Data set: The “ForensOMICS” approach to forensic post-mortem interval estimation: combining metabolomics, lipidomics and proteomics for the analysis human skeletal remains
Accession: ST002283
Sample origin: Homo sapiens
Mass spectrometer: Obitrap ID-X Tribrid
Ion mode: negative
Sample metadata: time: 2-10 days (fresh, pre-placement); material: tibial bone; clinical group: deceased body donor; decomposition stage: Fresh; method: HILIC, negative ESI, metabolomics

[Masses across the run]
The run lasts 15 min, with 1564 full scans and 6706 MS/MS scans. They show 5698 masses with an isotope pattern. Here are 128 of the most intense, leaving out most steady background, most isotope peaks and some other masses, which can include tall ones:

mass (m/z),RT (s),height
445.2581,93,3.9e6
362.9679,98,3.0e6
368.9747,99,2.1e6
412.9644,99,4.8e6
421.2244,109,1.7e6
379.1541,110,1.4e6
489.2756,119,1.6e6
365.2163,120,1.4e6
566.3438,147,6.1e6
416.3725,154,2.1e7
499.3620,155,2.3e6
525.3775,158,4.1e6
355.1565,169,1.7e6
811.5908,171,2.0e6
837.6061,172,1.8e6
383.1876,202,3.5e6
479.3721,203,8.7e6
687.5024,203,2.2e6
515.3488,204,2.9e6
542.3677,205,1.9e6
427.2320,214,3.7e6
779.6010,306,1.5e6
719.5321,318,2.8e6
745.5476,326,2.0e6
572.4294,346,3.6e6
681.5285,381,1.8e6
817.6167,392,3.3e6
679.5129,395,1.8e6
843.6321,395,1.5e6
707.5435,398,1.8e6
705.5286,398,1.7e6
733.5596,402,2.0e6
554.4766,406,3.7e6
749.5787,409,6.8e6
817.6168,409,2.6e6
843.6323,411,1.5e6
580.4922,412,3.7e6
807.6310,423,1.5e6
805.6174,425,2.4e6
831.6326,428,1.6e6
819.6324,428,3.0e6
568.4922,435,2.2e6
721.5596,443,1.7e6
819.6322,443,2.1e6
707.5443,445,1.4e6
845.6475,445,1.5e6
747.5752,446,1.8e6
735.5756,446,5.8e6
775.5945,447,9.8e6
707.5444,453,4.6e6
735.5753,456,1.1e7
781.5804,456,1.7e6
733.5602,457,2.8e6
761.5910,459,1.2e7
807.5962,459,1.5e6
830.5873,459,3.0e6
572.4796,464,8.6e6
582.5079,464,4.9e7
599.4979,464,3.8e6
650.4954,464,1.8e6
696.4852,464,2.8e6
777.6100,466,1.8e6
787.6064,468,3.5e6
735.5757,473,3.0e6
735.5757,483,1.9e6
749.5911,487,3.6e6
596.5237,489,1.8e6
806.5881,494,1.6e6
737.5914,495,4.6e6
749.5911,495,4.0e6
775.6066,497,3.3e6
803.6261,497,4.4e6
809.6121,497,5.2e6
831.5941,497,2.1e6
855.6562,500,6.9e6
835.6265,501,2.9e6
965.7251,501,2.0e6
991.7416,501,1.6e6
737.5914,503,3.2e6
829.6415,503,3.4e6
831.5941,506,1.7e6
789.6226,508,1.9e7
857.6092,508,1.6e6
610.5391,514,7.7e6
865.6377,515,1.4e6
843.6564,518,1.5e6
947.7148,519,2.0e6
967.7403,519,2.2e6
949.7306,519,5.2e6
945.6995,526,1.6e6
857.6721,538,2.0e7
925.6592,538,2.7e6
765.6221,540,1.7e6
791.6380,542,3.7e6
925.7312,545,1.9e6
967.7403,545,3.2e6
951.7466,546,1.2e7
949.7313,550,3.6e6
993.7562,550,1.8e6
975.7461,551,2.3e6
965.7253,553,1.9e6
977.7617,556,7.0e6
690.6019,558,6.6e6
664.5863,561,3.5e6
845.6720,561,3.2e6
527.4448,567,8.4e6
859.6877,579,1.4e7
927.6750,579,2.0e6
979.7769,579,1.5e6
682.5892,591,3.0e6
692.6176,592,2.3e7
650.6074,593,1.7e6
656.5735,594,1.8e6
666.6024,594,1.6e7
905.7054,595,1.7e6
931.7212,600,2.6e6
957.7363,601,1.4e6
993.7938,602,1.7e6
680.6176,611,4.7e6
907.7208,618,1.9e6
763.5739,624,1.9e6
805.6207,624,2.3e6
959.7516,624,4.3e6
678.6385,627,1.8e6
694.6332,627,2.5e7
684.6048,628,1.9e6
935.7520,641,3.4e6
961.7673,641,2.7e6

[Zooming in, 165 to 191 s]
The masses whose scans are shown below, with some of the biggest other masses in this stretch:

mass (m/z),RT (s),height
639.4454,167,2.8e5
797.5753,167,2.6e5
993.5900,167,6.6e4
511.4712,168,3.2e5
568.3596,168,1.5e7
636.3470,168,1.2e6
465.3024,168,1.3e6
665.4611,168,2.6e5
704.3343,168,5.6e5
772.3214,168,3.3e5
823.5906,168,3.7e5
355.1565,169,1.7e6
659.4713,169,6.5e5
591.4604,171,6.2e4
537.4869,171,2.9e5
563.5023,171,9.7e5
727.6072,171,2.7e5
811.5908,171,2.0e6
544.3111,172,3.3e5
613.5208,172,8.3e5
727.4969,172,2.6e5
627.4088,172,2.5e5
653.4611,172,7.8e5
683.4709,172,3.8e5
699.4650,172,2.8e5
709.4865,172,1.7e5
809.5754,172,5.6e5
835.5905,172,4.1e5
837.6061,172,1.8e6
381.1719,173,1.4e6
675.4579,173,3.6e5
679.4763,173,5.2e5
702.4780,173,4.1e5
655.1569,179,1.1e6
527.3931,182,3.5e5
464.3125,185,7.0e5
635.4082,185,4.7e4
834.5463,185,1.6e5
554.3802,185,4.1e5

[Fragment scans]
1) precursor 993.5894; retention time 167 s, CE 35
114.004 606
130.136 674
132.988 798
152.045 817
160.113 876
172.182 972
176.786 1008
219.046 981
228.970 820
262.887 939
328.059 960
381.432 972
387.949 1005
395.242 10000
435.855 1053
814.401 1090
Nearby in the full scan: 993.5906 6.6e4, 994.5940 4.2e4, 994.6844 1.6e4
Unassigned.

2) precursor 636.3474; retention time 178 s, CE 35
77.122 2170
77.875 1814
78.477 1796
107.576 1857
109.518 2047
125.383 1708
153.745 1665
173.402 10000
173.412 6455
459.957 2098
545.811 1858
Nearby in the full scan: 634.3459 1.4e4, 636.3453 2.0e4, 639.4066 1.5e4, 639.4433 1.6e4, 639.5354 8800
Tentative composition C28H56NNaO11P-. Another ion of the same compound would help confirm this. Some main peaks are unassigned, so the spectrum may be mixed.

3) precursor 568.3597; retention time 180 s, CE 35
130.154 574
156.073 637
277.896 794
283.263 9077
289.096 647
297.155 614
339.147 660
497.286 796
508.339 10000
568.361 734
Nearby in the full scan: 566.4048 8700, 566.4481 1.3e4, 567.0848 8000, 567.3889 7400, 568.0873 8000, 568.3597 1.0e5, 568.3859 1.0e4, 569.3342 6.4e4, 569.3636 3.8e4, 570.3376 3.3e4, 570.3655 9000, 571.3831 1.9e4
[M+HCOO]- of LPC 18:0, C26H54NO7P (rule-based lipid annotation). The spectrum gives chain length, not branching or attachment site.
Assigned peaks: 283.263: C18H35O2-; 289.096: C16H18O3P-; 497.286: C23H46O9P-; 508.339: C25H51NO7P-; 568.361: C27H55NO9P- (precursor)

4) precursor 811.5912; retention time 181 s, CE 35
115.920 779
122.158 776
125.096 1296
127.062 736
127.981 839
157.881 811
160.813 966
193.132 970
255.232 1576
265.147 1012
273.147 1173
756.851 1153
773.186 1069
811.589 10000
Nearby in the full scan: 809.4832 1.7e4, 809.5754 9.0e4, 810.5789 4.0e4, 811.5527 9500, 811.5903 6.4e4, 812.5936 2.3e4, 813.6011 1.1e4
Tentative composition C46H83O11-. A better scan would help confirm this.

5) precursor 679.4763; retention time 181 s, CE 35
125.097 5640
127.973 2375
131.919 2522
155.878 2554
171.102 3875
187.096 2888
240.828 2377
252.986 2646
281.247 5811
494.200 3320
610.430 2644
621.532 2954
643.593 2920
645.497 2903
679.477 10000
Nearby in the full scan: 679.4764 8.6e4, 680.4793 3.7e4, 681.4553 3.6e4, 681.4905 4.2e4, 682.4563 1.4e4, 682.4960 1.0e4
Composition C39H67O9-; not identified further. A better scan would help confirm this.

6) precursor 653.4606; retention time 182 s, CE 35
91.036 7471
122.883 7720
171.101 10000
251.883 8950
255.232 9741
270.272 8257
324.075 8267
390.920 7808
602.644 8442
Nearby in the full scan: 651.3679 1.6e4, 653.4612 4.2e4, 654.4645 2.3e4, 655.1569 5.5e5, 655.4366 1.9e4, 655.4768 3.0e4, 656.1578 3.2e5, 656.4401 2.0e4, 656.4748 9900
Composition C37H65O9-; not identified further. A better scan would help confirm this. Some main peaks are unassigned, so the spectrum may be mixed.

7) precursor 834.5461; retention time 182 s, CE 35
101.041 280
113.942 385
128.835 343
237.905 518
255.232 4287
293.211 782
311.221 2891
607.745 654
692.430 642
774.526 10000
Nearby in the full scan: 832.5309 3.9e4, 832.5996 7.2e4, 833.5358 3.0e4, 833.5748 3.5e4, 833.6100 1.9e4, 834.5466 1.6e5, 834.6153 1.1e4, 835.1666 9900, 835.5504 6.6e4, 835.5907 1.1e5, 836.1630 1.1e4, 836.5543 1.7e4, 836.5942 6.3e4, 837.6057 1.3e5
Probably PC 34:2;O2, C42H80NO10P, as [M+HCOO]-.
Assigned peaks: 255.232: C16H31O2-; 293.211: C18H29O3-; 311.221: C18H31O4-; 774.526: C41H77NO10P-

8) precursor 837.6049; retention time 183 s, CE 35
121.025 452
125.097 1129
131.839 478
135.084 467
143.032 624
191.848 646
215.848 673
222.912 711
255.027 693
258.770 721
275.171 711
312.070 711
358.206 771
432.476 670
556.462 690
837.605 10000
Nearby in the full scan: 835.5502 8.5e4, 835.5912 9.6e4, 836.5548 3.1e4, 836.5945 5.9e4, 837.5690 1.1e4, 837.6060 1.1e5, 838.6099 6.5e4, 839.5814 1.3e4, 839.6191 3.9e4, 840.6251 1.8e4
Tentative composition C48H85O11-. A better scan would help confirm this.

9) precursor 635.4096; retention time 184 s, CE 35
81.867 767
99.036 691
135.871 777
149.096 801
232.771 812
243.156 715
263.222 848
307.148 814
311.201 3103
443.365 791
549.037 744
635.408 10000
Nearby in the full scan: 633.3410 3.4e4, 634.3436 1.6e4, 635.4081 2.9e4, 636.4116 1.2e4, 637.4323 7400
Tentatively CC(C)(C)c1ccc(O)c(Cc2cc(C(C)(C)C)cc(Cc3cc(C(C)(C)C)cc(Cc4cc(C(C)(C)C)ccc4O)c3O)c2O)c1 or a related isomer (C43H56O4, [M-H]-). Likely class: Benzene and substituted derivatives. A better scan would help confirm this.
Candidates for C43H56O4 [M-H]-, with the chance of each: CC(C)(C)c1ccc(O)c(Cc2cc(C(C)(C)C)cc(Cc3cc(C(C)(C)C)cc(Cc4cc(C(C)(C)C)ccc4O)c3O)c2O)c1: 33%; CC(C)(C)c1cc(Cc2ccc(O)c(C(C)(C)C)c2)c(O)c(Cc2cc(C(C)(C)C)cc(Cc3ccc(O)c(C(C)(C)C)c3)c2O)c1: 6%; CC(C)(C)c1cc(Cc2cc(Cc3cc(Cc4ccc(O)c(C(C)(C)C)c4)cc(C(C)(C)C)c3O)c(O)c(C(C)(C)C)c2)ccc1O: 3%; none of these: 58%
Assigned peaks: 149.096: C10H13O-; 263.222: C14H31O4-; 307.148: C24H19-; 311.201: C21H27O2-; 443.365: C33H47-; 635.408: C43H55O4- (precursor)

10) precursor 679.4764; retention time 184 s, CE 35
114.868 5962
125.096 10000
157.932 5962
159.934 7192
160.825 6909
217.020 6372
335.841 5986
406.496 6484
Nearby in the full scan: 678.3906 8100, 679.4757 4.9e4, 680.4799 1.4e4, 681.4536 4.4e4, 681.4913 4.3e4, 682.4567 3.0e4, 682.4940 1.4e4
Composition C39H67O9-; not identified further. A better scan would help confirm this. Some main peaks are unassigned, so the spectrum may be mixed.

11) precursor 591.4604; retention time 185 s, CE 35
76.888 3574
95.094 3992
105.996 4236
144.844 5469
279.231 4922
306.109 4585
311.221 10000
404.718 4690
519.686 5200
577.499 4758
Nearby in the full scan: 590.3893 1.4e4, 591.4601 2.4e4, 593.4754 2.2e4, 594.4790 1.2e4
Tentative composition C36H63O6-. A better scan would help confirm this. Some main peaks are unassigned, so the spectrum may be mixed.

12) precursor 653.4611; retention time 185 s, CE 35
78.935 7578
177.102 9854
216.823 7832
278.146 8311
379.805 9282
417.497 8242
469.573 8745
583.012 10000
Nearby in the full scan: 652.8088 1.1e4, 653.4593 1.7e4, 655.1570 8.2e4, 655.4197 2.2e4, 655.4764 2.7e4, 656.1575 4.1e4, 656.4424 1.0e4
Composition C37H65O9-; not identified further. A better scan would help confirm this. Some main peaks are unassigned, so the spectrum may be mixed.

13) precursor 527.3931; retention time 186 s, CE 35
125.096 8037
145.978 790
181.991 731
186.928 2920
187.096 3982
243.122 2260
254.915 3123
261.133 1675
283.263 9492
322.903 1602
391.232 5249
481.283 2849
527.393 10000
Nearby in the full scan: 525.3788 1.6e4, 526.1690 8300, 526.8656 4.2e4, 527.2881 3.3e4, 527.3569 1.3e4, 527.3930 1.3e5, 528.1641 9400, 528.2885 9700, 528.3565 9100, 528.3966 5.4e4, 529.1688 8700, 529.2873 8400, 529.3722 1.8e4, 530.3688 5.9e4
Tentative composition C30H55O7-.
Assigned peaks: 125.096: C8H13O-; 187.096: C9H15O4-; 243.122: C12H19O5-; 261.133: C12H21O6-; 283.263: C18H35O2-; 527.393: C30H55O7- (precursor)

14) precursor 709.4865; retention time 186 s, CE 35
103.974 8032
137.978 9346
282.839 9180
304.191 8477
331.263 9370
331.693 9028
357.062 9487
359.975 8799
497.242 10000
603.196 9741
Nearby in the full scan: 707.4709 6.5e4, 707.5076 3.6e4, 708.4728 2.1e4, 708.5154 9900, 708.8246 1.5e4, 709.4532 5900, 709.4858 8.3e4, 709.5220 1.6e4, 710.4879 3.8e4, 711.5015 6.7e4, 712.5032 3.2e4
Tentative composition C38H70NaO10-. Another ion of the same compound would help confirm this. Some main peaks are unassigned, so the spectrum may be mixed.

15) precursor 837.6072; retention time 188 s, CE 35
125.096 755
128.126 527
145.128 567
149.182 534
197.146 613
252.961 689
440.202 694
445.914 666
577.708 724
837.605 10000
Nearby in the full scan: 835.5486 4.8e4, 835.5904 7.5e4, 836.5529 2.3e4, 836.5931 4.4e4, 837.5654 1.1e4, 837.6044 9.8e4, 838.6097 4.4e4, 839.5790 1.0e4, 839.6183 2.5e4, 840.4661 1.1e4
Tentative composition C48H85O11-. A better scan would help confirm this.

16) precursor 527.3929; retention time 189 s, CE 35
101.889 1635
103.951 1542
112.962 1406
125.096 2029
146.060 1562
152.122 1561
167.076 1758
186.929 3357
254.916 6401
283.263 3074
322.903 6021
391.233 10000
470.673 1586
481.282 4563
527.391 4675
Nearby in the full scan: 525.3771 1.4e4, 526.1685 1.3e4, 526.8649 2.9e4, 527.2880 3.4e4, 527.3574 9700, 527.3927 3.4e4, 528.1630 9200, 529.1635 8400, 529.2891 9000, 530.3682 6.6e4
Composition C30H55O7-; not identified further. A better scan would help confirm this. Some main peaks are unassigned, so the spectrum may be mixed. The spectrum may be mixed.

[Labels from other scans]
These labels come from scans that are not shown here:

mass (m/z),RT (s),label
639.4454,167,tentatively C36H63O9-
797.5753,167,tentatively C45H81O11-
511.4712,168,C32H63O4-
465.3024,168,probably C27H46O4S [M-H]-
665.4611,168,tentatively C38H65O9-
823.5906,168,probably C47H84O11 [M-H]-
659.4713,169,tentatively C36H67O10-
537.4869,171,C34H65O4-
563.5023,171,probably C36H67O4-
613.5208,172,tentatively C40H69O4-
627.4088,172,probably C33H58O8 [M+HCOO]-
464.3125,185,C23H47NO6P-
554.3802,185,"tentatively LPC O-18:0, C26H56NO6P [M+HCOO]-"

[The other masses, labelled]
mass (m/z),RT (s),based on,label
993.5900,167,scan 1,unknown
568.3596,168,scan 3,"LPC 18:0, C26H54NO7P [M+HCOO]-"
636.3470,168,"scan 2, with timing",probably [M+HCOO+HCOONa]- of the molecule that gives 568.3596 (LPC 18:0)
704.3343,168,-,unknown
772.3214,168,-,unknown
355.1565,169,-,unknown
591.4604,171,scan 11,tentatively C36H63O6- (the spectrum may be mixed)
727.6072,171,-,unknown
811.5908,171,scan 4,tentatively C46H83O11-
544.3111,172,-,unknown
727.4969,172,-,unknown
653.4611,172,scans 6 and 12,probably C37H65O9- (the spectrum may be mixed)
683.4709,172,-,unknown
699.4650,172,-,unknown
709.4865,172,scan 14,tentatively C38H70NaO10- (the spectrum may be mixed)
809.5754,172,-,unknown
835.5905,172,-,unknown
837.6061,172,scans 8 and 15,tentatively C48H85O11-
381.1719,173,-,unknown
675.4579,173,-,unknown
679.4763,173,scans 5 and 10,probably C39H67O9-
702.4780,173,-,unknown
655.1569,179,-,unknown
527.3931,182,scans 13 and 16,tentatively C30H55O7-
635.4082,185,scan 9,"tentatively CC(C)(C)c1ccc(O)c(Cc2cc(C(C)(C)C)cc(Cc3cc(C(C)(C)C)cc(Cc4cc(C(C)(C)C)ccc4O)c3O)c2O)c1 or an isomer, C43H56O4 [M-H]-, usually a lab contaminant"
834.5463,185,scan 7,"likely PC 34:2;O2, C42H80NO10P [M+HCOO]-"

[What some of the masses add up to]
- At 168 s, 2 masses probably come from one molecule, LPC 18:0 (C26H54NO7P): 568.3596 [M+HCOO]- and 636.3470 [M+HCOO+HCOONa]-.